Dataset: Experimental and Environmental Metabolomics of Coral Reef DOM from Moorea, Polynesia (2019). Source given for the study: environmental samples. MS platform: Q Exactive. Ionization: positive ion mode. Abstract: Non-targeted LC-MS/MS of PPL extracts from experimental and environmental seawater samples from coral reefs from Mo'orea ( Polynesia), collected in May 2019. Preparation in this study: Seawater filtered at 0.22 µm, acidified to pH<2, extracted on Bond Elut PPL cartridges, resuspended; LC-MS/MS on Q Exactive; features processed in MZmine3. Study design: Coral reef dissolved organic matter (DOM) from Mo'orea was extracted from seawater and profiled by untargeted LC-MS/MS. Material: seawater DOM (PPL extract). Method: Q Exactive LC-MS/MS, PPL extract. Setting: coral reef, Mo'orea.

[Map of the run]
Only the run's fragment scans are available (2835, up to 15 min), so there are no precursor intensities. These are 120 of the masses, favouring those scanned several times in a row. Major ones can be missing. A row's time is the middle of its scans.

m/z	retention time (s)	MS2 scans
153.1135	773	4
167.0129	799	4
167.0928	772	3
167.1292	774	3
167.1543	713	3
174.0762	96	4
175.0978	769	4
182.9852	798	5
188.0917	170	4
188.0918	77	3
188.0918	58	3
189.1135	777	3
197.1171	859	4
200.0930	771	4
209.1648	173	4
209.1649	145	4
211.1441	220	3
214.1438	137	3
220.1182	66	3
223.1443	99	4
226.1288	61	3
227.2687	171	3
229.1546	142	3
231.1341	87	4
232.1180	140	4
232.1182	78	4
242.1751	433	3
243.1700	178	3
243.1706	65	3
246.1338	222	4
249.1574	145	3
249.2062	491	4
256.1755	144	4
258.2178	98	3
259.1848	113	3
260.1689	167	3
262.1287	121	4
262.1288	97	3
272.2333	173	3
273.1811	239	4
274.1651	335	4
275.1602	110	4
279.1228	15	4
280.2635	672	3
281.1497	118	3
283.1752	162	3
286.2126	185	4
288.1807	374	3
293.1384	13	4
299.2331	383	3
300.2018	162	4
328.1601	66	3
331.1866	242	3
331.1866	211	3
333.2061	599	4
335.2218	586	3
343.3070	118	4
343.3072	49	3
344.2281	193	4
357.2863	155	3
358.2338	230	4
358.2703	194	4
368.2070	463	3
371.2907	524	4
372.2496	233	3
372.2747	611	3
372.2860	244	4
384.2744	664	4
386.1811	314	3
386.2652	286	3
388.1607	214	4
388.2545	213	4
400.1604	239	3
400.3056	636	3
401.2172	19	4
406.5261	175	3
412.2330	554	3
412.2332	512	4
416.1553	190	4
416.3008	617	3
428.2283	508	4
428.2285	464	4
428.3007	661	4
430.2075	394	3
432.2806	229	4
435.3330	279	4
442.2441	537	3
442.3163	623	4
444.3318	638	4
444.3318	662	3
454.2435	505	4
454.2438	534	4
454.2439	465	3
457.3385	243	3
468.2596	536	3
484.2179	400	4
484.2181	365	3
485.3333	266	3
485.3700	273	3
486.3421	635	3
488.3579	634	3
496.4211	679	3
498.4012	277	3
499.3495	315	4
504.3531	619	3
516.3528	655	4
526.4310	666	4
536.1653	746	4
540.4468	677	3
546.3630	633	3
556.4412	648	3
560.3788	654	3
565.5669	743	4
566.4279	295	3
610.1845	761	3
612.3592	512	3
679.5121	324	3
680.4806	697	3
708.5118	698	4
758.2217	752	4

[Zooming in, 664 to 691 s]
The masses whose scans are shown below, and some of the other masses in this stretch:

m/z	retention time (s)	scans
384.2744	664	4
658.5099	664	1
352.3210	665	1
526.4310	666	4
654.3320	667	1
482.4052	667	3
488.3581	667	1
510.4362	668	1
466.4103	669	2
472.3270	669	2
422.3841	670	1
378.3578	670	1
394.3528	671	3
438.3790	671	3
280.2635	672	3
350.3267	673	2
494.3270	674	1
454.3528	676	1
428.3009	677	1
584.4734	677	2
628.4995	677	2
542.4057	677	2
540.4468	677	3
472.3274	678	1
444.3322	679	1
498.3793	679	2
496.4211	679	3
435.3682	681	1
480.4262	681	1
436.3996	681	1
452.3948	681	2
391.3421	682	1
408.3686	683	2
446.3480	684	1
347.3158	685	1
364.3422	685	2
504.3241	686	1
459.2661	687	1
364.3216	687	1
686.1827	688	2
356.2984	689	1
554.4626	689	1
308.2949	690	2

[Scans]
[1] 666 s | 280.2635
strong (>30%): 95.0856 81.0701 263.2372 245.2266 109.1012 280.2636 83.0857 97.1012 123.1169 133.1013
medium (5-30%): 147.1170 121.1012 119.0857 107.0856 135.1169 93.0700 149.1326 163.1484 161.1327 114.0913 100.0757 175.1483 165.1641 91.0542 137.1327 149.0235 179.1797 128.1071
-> Ion formula C18H34NO+; adduct and structure open. Estimated probability 0.99. Likely class: Fatty Acyls.
Assigned peaks:
- 81.0701: C6H9+ (C12H25NO lost)
- 83.0857: C6H11+ (C12H23NO lost)
- 91.0542: C7H7+
- 93.0700: C7H9+ (C11H25NO lost)
- 95.0856: C7H11+ (C11H23NO lost)
- 97.1012: C7H13+ (C11H21NO lost)
- 100.0757: C5H10NO+ (C13H24 lost)
- 107.0856: C8H11+ (C10H23NO lost)
- 109.1012: C8H13+ (C10H21NO lost)
- 114.0913: C6H12NO+ (C12H22 lost)
- 119.0857: C9H11+
- 121.1012: C9H13+ (C9H21NO lost)
- 123.1169: C9H15+ (C9H19NO lost)
- 128.1071: C7H14NO+ (C11H20 lost)
- 133.1013: C10H13+
- 135.1169: C10H15+ (C8H19NO lost)
- 137.1327: C10H17+ (C8H17NO lost)
- 147.1170: C11H15+
- 149.1326: C11H17+ (C7H17NO lost)
- 163.1484: C12H19+ (C6H15NO lost)
- 165.1641: C12H21+ (C6H13NO lost)
- 179.1797: C13H23+ (C5H11NO lost)
- 245.2266: C18H29+ (H2O + NH3 lost)
- 263.2372: C18H31O+ (NH3 lost)
- 280.2636: precursor

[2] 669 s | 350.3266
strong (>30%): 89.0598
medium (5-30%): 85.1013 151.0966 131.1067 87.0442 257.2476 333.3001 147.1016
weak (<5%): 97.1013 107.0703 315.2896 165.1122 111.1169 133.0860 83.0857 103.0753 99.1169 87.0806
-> Likely formula C19H40O4 ([M+NH4]+, ion C19H44NO4+). Estimated probability 0.97. Likely class: Organooxygen compounds.
Assigned peaks:
- 85.1013: C6H13+
- 87.0442: C4H7O2+
- 97.1013: C7H13+
- 131.1067: C7H15O2+
- 147.1016: C7H15O3+
- 151.0966: C6H15O4+ (C13H29N lost)
- 257.2476: C16H33O2+
- 333.3001: C19H41O4+ (NH3 lost)
Ranked candidates for C19H40O4 [M+NH4]+:
- 2-[2-(2-tridecoxyethoxy)ethoxy]ethanol, CCCCCCCCCCCCCOCCOCCOCCO: 46%
- 2-[2-[2-(11-methyldodecoxy)ethoxy]ethoxy]ethanol, CC(C)CCCCCCCCCCOCCOCCOCCO: 5%
- CCCCCCCCCCCCOCCCOCCOCCO (in silico): 3%
- other: 46%

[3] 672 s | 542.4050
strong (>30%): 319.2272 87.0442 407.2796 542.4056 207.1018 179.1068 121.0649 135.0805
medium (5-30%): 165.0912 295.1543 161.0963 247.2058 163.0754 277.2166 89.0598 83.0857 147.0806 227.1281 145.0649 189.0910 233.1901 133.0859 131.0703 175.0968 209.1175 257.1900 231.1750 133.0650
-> Tentative composition C30H56NO7+. Another ion of the same compound would help confirm this. Estimated probability 0.52.
Assigned peaks:
- 83.0857: C6H11+
- 87.0442: C4H7O2+
- 121.0649: C8H9O+
- 131.0703: C6H11O3+
- 133.0650: C9H9O+
- 135.0805: C9H11O+
- 145.0649: C10H9O+
- 147.0806: C10H11O+
- 161.0963: C11H13O+
- 163.0754: C10H11O2+
- 165.0912: C10H13O2+
- 175.0968: C8H15O4+
- 179.1068: C11H15O2+
- 189.0910: C12H13O2+
- 207.1018: C12H15O3+
- 209.1175: C12H17O3+
- 227.1281: C12H19O4+
- 231.1750: C16H23O+
- 233.1901: C16H25O+
- 247.2058: C17H27O+
- 257.1900: C18H25O+
- 277.2166: C18H29O2+
- 295.1543: C16H23O5+
- 542.4056: precursor

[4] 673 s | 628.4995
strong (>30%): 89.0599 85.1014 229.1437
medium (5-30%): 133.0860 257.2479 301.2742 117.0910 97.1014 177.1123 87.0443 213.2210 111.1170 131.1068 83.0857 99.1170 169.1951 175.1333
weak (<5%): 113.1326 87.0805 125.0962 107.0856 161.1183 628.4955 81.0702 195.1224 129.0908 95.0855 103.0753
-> [M+NH4]+ of C32H66O10; a weak lead is CCCCCCCCCCCCCCOCCOCCOCCOCCOCCOCCOCCOCCOCCO or something close to it. Estimated probability 0.52. Likely class: Organooxygen compounds.
Assigned peaks:
- 83.0857: C6H11+
- 85.1014: C6H13+
- 87.0443: C4H7O2+
- 89.0599: C4H9O2+
- 97.1014: C7H13+
- 99.1170: C7H15+
- 111.1170: C8H15+
- 113.1326: C8H17+
- 117.0910: C6H13O2+
- 131.1068: C7H15O2+
- 133.0860: C6H13O3+
- 169.1951: C12H25+
- 175.1333: C9H19O3+
- 177.1123: C8H17O4+
- 213.2210: C14H29O+
- 229.1437: C12H21O4+
- 257.2479: C16H33O2+
- 301.2742: C18H37O3+
- 628.4955: precursor

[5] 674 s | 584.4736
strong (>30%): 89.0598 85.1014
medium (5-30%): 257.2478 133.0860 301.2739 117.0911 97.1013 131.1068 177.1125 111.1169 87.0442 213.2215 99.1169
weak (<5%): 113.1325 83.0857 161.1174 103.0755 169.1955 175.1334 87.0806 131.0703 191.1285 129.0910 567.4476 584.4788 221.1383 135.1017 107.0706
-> [M+NH4]+ of C30H62O9; a weak lead is CCCCCCCCOCCOCCOCCOCCOCCOCCOCCOCCOCCCCCC or something close to it. Estimated probability 0.52. Likely class: Organooxygen compounds.
Assigned peaks:
- 83.0857: C6H11+
- 85.1014: C6H13+
- 87.0442: C4H7O2+
- 89.0598: C4H9O2+
- 97.1013: C7H13+
- 99.1169: C7H15+
- 111.1169: C8H15+
- 113.1325: C8H17+
- 117.0911: C6H13O2+
- 131.1068: C7H15O2+
- 133.0860: C6H13O3+
- 177.1125: C8H17O4+
- 213.2215: C14H29O+
- 257.2478: C16H33O2+
- 301.2739: C18H37O3+
- 584.4788: precursor

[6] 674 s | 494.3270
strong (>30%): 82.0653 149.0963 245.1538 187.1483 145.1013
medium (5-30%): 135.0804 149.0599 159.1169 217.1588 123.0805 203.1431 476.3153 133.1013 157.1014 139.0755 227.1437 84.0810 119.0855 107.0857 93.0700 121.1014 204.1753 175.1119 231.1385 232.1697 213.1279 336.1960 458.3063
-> Tentative composition C31H44NO4+. Estimated probability 0.65.
Assigned peaks:
- 82.0653: C5H8N+
- 84.0810: C5H10N+
- 93.0700: C7H9+
- 107.0857: C8H11+
- 119.0855: C9H11+
- 121.1014: C9H13+
- 123.0805: C8H11O+
- 133.1013: C10H13+
- 135.0804: C9H11O+
- 139.0755: C8H11O2+
- 145.1013: C11H13+
- 149.0599: C9H9O2+
- 149.0963: C10H13O+
- 157.1014: C12H13+
- 159.1169: C12H15+
- 175.1119: C12H15O+
- 187.1483: C14H19+
- 203.1431: C14H19O+
- 204.1753: C14H22N+
- 213.1279: C15H17O+
- 217.1588: C15H21O+
- 227.1437: C16H19O+
- 231.1385: C15H19O2+
- 232.1697: C15H22NO+
- 245.1538: C16H21O2+
- 336.1960: C22H26NO2+ (C9H18O2 lost)
- 458.3063: C31H40NO2+ (2 H2O lost)
- 476.3153: C31H42NO3+ (H2O lost)

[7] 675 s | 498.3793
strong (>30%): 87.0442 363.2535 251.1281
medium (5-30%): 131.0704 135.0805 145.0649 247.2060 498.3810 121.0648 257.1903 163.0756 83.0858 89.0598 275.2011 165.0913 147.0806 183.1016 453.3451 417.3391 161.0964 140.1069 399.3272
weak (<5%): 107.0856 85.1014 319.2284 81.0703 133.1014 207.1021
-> Likely formula C28H48O6 ([M+NH4]+, ion C28H52NO6+). A better scan would help confirm this. Estimated probability 0.83.
Assigned peaks:
- 81.0703: C6H9+
- 83.0858: C6H11+
- 85.1014: C6H13+
- 87.0442: C4H7O2+
- 107.0856: C8H11+
- 121.0648: C8H9O+
- 131.0704: C6H11O3+
- 133.1014: C10H13+
- 135.0805: C9H11O+
- 145.0649: C10H9O+
- 147.0806: C10H11O+
- 161.0964: C11H13O+
- 163.0756: C10H11O2+
- 165.0913: C10H13O2+
- 183.1016: C10H15O3+
- 247.2060: C17H27O+
- 251.1281: C14H19O4+
- 257.1903: C18H25O+
- 399.3272: C27H43O2+
- 498.3810: precursor

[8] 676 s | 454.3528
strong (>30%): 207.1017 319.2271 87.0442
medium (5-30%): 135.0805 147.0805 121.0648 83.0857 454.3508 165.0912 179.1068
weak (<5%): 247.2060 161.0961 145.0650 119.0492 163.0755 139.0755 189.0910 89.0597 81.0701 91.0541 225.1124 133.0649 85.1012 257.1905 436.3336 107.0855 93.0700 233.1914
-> Tentative composition C26H48NO5+. Estimated probability 0.56.
Assigned peaks:
- 83.0857: C6H11+
- 87.0442: C4H7O2+
- 119.0492: C8H7O+
- 121.0648: C8H9O+
- 135.0805: C9H11O+
- 145.0650: C10H9O+
- 147.0805: C10H11O+
- 161.0961: C11H13O+
- 163.0755: C10H11O2+
- 165.0912: C10H13O2+
- 179.1068: C11H15O2+
- 207.1017: C12H15O3+
- 247.2060: C17H27O+
- 454.3508: precursor

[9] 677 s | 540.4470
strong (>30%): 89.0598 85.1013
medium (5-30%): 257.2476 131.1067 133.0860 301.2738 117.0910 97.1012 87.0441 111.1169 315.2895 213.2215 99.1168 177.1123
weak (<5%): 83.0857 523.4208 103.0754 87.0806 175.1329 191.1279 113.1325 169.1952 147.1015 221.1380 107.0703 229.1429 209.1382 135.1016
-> [M+NH4]+ of C28H58O8; a weak lead is CCCCCCCCCCCCCCOCCOCCOCCOCCOCCOCCOCCO or something close to it. Estimated probability 0.52. Likely class: Organooxygen compounds.
Assigned peaks:
- 83.0857: C6H11+
- 85.1013: C6H13+
- 87.0441: C4H7O2+
- 97.1012: C7H13+
- 99.1168: C7H15+
- 111.1169: C8H15+
- 117.0910: C6H13O2+
- 131.1067: C7H15O2+
- 213.2215: C14H29O+
- 257.2476: C16H33O2+
Ranked candidates for C28H58O8 [M+NH4]+:
- CCCCCCCCCCCCCCOCCOCCOCCOCCOCCOCCOCCO: 16%
- CCCCCCCCCCCCOCC(C)OCC(C)OCCOCCOCCOCCOCCO: 6%
- other: 78%

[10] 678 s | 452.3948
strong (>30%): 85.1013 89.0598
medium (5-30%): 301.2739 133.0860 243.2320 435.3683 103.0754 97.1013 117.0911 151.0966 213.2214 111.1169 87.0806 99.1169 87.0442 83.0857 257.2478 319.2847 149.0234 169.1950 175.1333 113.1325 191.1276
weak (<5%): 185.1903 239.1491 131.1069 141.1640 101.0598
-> [M+NH4]+ of C24H50O6; a weak lead is CCCCCCCCCCCCCCOCCOCCOCCOCCOCCO or something close to it. Estimated probability 0.52. Likely class: Organooxygen compounds.
Assigned peaks:
- 83.0857: C6H11+
- 85.1013: C6H13+
- 87.0442: C4H7O2+
- 87.0806: C5H11O+
- 97.1013: C7H13+
- 99.1169: C7H15+
- 103.0754: C5H11O2+
- 111.1169: C8H15+
- 113.1325: C8H17+
- 117.0911: C6H13O2+
- 131.1069: C7H15O2+
- 151.0966: C6H15O4+
- 169.1950: C12H25+
- 175.1333: C9H19O3+
- 185.1903: C12H25O+
- 191.1276: C9H19O4+
- 213.2214: C14H29O+
- 239.1491: C10H23O6+
- 243.2320: C15H31O2+
- 319.2847: C18H39O4+ (C6H15NO2 lost)
- 435.3683: C24H51O6+ (NH3 lost)

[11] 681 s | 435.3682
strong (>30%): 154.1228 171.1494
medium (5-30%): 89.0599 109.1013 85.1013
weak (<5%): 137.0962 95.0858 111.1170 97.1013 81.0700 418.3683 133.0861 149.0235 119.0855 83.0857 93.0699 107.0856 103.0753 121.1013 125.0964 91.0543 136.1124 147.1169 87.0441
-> Elutes with scan 10, and together they fit one molecule, C24H50O6, as [M+NH4]+ there and [M+H]+ here. The ion is then C24H51O6+.

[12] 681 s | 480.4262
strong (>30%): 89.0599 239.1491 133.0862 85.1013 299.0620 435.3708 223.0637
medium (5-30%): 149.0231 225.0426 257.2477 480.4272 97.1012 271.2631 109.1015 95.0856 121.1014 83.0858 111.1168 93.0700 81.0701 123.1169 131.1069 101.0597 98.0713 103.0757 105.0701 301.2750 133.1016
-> [M+NH4]+ of C26H54O6; a weak lead is 2-[2-[2-[2-(2-hexadecoxyethoxy)ethoxy]ethoxy]ethoxy]ethanol, CCCCCCCCCCCCCCCCOCCOCCOCCOCCOCCO or something close to it. Estimated probability 0.52. Likely class: Organooxygen compounds.
Assigned peaks:
- 81.0701: C6H9+
- 83.0858: C6H11+
- 85.1013: C6H13+
- 93.0700: C7H9+
- 95.0856: C7H11+
- 97.1012: C7H13+
- 101.0597: C5H9O2+
- 103.0757: C5H11O2+
- 105.0701: C8H9+
- 109.1015: C8H13+
- 111.1168: C8H15+
- 121.1014: C9H13+
- 123.1169: C9H15+
- 131.1069: C7H15O2+
- 133.1016: C10H13+
- 239.1491: C10H23O6+
- 257.2477: C16H33O2+
- 480.4272: precursor
Ranked candidates for C26H54O6 [M+NH4]+:
- 2-[2-[2-[2-(2-hexadecoxyethoxy)ethoxy]ethoxy]ethoxy]ethanol, CCCCCCCCCCCCCCCCOCCOCCOCCOCCOCCO: 27%
- other: 73%

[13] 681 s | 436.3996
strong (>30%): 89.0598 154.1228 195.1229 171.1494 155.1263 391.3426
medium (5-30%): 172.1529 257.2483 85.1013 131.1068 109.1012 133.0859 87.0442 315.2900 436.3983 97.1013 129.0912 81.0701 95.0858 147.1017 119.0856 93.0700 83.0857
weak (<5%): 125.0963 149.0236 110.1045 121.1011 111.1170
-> Tentative composition C24H54NO5+. Estimated probability 0.79.
Assigned peaks:
- 81.0701: C6H9+
- 83.0857: C6H11+
- 85.1013: C6H13+
- 87.0442: C4H7O2+
- 93.0700: C7H9+
- 95.0858: C7H11+
- 97.1013: C7H13+
- 109.1012: C8H13+
- 111.1170: C8H15+
- 119.0856: C9H11+
- 121.1011: C9H13+
- 125.0963: C8H13O+
- 129.0912: C7H13O2+
- 131.1068: C7H15O2+
- 147.1017: C7H15O3+
- 154.1228: C9H16NO+
- 195.1229: C8H19O5+
- 391.3426: C22H47O5+ (C2H7N lost)
- 436.3983: precursor

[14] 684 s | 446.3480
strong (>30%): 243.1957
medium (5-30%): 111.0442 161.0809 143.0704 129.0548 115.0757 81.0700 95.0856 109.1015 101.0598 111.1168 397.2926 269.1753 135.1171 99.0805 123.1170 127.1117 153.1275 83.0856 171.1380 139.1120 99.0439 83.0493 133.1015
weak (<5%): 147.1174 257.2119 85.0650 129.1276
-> Likely formula C24H44O6 ([M+NH4]+, ion C24H48NO6+). Estimated probability 0.77.
Assigned peaks:
- 81.0700: C6H9+
- 83.0493: C5H7O+
- 83.0856: C6H11+
- 85.0650: C5H9O+
- 95.0856: C7H11+
- 99.0439: C5H7O2+
- 99.0805: C6H11O+
- 101.0598: C5H9O2+
- 109.1015: C8H13+
- 111.0442: C6H7O2+
- 111.1168: C8H15+
- 115.0757: C6H11O2+
- 123.1170: C9H15+
- 127.1117: C8H15O+
- 129.0548: C6H9O3+
- 129.1276: C8H17O+
- 133.1015: C10H13+
- 135.1171: C10H15+
- 139.1120: C9H15O+
- 143.0704: C7H11O3+
- 147.1174: C11H15+
- 153.1275: C10H17O+
- 161.0809: C7H13O4+
- 171.1380: C10H19O2+
- 243.1957: C14H27O3+
- 257.2119: C15H29O3+ (C9H19NO3 lost)

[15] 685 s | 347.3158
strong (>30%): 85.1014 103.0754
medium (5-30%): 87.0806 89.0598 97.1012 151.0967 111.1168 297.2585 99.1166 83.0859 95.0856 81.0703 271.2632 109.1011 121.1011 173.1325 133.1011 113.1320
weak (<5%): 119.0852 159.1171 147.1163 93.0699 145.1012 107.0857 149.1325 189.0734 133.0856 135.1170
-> Likely formula C20H42O4 ([M+H]+, ion C20H43O4+). Estimated probability 0.91.
Assigned peaks:
- 81.0703: C6H9+
- 83.0859: C6H11+
- 85.1014: C6H13+
- 87.0806: C5H11O+
- 93.0699: C7H9+
- 95.0856: C7H11+
- 97.1012: C7H13+
- 99.1166: C7H15+
- 103.0754: C5H11O2+
- 109.1011: C8H13+
- 111.1168: C8H15+
- 113.1320: C8H17+
- 119.0852: C9H11+
- 121.1011: C9H13+
- 133.1011: C10H13+
- 147.1163: C11H15+
- 151.0967: C6H15O4+ (C14H28 lost)
- 271.2632: C17H35O2+ (C3H8O2 lost)

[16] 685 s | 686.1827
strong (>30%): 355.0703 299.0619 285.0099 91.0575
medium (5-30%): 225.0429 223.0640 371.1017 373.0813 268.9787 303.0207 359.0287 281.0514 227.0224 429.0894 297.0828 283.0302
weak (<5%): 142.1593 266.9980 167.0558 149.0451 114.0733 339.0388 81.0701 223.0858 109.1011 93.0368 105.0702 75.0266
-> Reads as siloxane background ion. Estimated probability 0.95.

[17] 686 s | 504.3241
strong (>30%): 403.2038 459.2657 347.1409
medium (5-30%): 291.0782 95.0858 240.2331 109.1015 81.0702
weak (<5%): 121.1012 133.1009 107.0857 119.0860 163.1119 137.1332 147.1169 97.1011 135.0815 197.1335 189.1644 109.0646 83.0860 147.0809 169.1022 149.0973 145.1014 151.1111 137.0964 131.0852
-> Neutral losses: C2H7N to 459.2657. Candidate ion formulas, none certain: C29H47NO4P+, score 0.81. The first would be C29H46NO4P as [M+H]+. Assuming C29H47NO4P+: fragment formulas: 459.2657 C27H40O4P+, 403.2038 C23H32O4P+, 347.1409 C19H24O4P+, 291.0782 C15H16O4P+, 240.2331 C15H30NO+, 133.1009 C10H13+, 121.1012 C9H13+, 109.1015 C8H13+, 95.0858 C7H11+, 81.0702 C6H9+.

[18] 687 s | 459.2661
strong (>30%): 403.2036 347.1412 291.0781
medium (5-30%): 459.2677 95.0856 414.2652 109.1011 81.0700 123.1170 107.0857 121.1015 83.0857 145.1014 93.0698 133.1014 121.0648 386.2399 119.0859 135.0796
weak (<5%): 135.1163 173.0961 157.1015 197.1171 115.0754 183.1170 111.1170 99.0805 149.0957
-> Neutral losses: C4H8 to 403.2036. Small ions: 145.1014 C11H13+, 133.1014 C10H13+, 123.1170 C9H15+, 121.1015 C9H13+, 121.0648 C8H9O+, 119.0859 C9H11+, 109.1011 C8H13+, 107.0857 C8H11+, 95.0856 C7H11+, 93.0698 C7H9+, 83.0857 C6H11+, 81.0700 C6H9+.

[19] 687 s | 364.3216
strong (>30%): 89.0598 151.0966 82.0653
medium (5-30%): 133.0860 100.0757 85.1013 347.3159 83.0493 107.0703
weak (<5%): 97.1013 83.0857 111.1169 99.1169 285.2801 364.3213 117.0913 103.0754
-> Ion formula C23H42NO2+; adduct and structure open. A better scan would help confirm this. Estimated probability 0.97.
Assigned peaks:
- 82.0653: C5H8N+
- 83.0493: C5H7O+
- 85.1013: C6H13+
- 100.0757: C5H10NO+
- 364.3213: precursor

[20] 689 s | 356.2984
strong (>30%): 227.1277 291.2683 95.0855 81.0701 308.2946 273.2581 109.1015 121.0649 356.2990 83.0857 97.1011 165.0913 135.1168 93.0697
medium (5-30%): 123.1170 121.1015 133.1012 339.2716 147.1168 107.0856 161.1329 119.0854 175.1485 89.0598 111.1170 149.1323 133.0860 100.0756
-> Neutral losses: NH3 to 339.2716, CH4S to 308.2946. Small ions: 149.1323 C11H17+, 147.1168 C11H15+, 135.1168 C10H15+, 133.1012 C10H13+, 133.0860 C6H13O3+, 123.1170 C9H15+, 121.1015 C9H13+, 121.0649 C8H9O+, 119.0854 C9H11+, 111.1170 C8H15+, 109.1015 C8H13+, 107.0856 C8H11+, 100.0756 C5H10NO+, 97.1011 C7H13+, 95.0855 C7H11+, 93.0697 C7H9+, 89.0598 C4H9O2+, 83.0857 C6H11+, 81.0701 C6H9+.

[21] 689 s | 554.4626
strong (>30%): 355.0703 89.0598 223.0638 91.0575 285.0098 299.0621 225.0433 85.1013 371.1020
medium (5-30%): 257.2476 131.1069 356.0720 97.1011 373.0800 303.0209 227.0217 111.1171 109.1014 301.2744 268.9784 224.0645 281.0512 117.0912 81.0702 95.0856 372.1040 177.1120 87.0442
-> Reads as siloxane background ion. Estimated probability 0.95.

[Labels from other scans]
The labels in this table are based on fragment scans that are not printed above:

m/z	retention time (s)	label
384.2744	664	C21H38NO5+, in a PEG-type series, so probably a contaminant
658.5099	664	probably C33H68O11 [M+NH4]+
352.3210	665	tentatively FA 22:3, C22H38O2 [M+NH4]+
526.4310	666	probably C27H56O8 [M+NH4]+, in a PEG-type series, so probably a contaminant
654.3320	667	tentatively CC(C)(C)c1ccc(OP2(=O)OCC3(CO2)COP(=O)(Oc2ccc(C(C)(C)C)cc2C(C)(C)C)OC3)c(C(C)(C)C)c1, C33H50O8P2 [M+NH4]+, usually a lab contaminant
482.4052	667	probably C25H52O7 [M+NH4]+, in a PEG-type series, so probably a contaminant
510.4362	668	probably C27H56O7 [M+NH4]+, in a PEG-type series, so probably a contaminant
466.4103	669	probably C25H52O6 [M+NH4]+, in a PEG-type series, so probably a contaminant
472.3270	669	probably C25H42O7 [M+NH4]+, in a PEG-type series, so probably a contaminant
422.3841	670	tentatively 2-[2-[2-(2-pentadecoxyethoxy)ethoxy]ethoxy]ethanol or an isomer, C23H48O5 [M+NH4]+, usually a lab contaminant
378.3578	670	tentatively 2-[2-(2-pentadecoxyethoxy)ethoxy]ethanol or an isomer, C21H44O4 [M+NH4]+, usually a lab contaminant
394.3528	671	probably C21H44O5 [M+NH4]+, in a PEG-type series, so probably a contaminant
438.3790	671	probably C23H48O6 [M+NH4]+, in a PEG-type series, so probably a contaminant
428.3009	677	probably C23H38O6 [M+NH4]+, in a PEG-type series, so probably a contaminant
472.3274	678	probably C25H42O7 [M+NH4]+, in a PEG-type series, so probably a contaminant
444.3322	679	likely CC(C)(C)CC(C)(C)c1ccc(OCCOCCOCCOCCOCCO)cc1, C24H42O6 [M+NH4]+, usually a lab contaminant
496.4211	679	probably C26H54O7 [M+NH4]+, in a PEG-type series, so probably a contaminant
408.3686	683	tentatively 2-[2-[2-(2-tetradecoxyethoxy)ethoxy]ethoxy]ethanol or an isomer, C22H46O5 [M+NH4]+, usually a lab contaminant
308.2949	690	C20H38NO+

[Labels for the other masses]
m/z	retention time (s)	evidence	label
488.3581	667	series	likely a PEG-type polymer or detergent, in a series 44.026 Da apart in neutral mass
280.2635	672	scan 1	C18H34NO+
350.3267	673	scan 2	probably C19H40O4 [M+NH4]+, in a PEG-type series, so probably a contaminant
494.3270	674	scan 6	tentatively C31H44NO4+
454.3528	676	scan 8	tentatively C26H48NO5+
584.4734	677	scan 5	tentatively CCCCCCCCOCCOCCOCCOCCOCCOCCOCCOCCOCCCCCC or an isomer, C30H62O9 [M+NH4]+, usually a lab contaminant
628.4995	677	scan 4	tentatively CCCCCCCCCCCCCCOCCOCCOCCOCCOCCOCCOCCOCCOCCO or an isomer, C32H66O10 [M+NH4]+, usually a lab contaminant
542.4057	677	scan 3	tentatively C30H56NO7+
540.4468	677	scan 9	tentatively CCCCCCCCCCCCCCOCCOCCOCCOCCOCCOCCOCCO or an isomer, C28H58O8 [M+NH4]+, usually a lab contaminant
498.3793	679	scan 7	probably C28H48O6 [M+NH4]+
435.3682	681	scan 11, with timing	probably [M+H]+ of the molecule that gives 452.3948 (tentatively CCCCCCCCCCCCCCOCCOCCOCCOCCOCCO or an isomer), usually a lab contaminant
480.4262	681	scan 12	tentatively 2-[2-[2-[2-(2-hexadecoxyethoxy)ethoxy]ethoxy]ethoxy]ethanol or an isomer, C26H54O6 [M+NH4]+, usually a lab contaminant
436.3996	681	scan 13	tentatively C24H54NO5+
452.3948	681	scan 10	tentatively CCCCCCCCCCCCCCOCCOCCOCCOCCOCCO or an isomer, C24H50O6 [M+NH4]+, usually a lab contaminant
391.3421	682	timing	probably [M+H]+ of the molecule that gives 408.3686 (C22H46O5), usually a lab contaminant
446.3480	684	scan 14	probably C24H44O6 [M+NH4]+
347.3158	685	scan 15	probably C20H42O4 [M+H]+
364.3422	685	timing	probably [M+NH4]+ of the molecule that gives 347.3158 (C20H42O4)
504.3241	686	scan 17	not assigned
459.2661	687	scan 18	not assigned
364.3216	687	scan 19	probably C23H42NO2+
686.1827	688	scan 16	probably a siloxane background ion
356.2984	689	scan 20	not assigned
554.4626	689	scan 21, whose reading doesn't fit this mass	likely a PEG-type polymer or detergent, in a series 44.026 Da apart in neutral mass

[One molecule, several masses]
- At 681 s, 2 masses probably come from one molecule, tentatively CCCCCCCCCCCCCCOCCOCCOCCOCCOCCO or an isomer (C24H50O6), usually a lab contaminant: 452.3948 [M+NH4]+ and 435.3682 [M+H]+.
- At 683 s, 2 masses probably come from one molecule, tentatively 2-[2-[2-(2-tetradecoxyethoxy)ethoxy]ethoxy]ethanol or an isomer (C22H46O5), usually a lab contaminant: 408.3686 [M+NH4]+ and 391.3421 [M+H]+.
- At 685 s, 2 masses probably come from one molecule, C20H42O4: 347.3158 [M+H]+ and 364.3422 [M+NH4]+.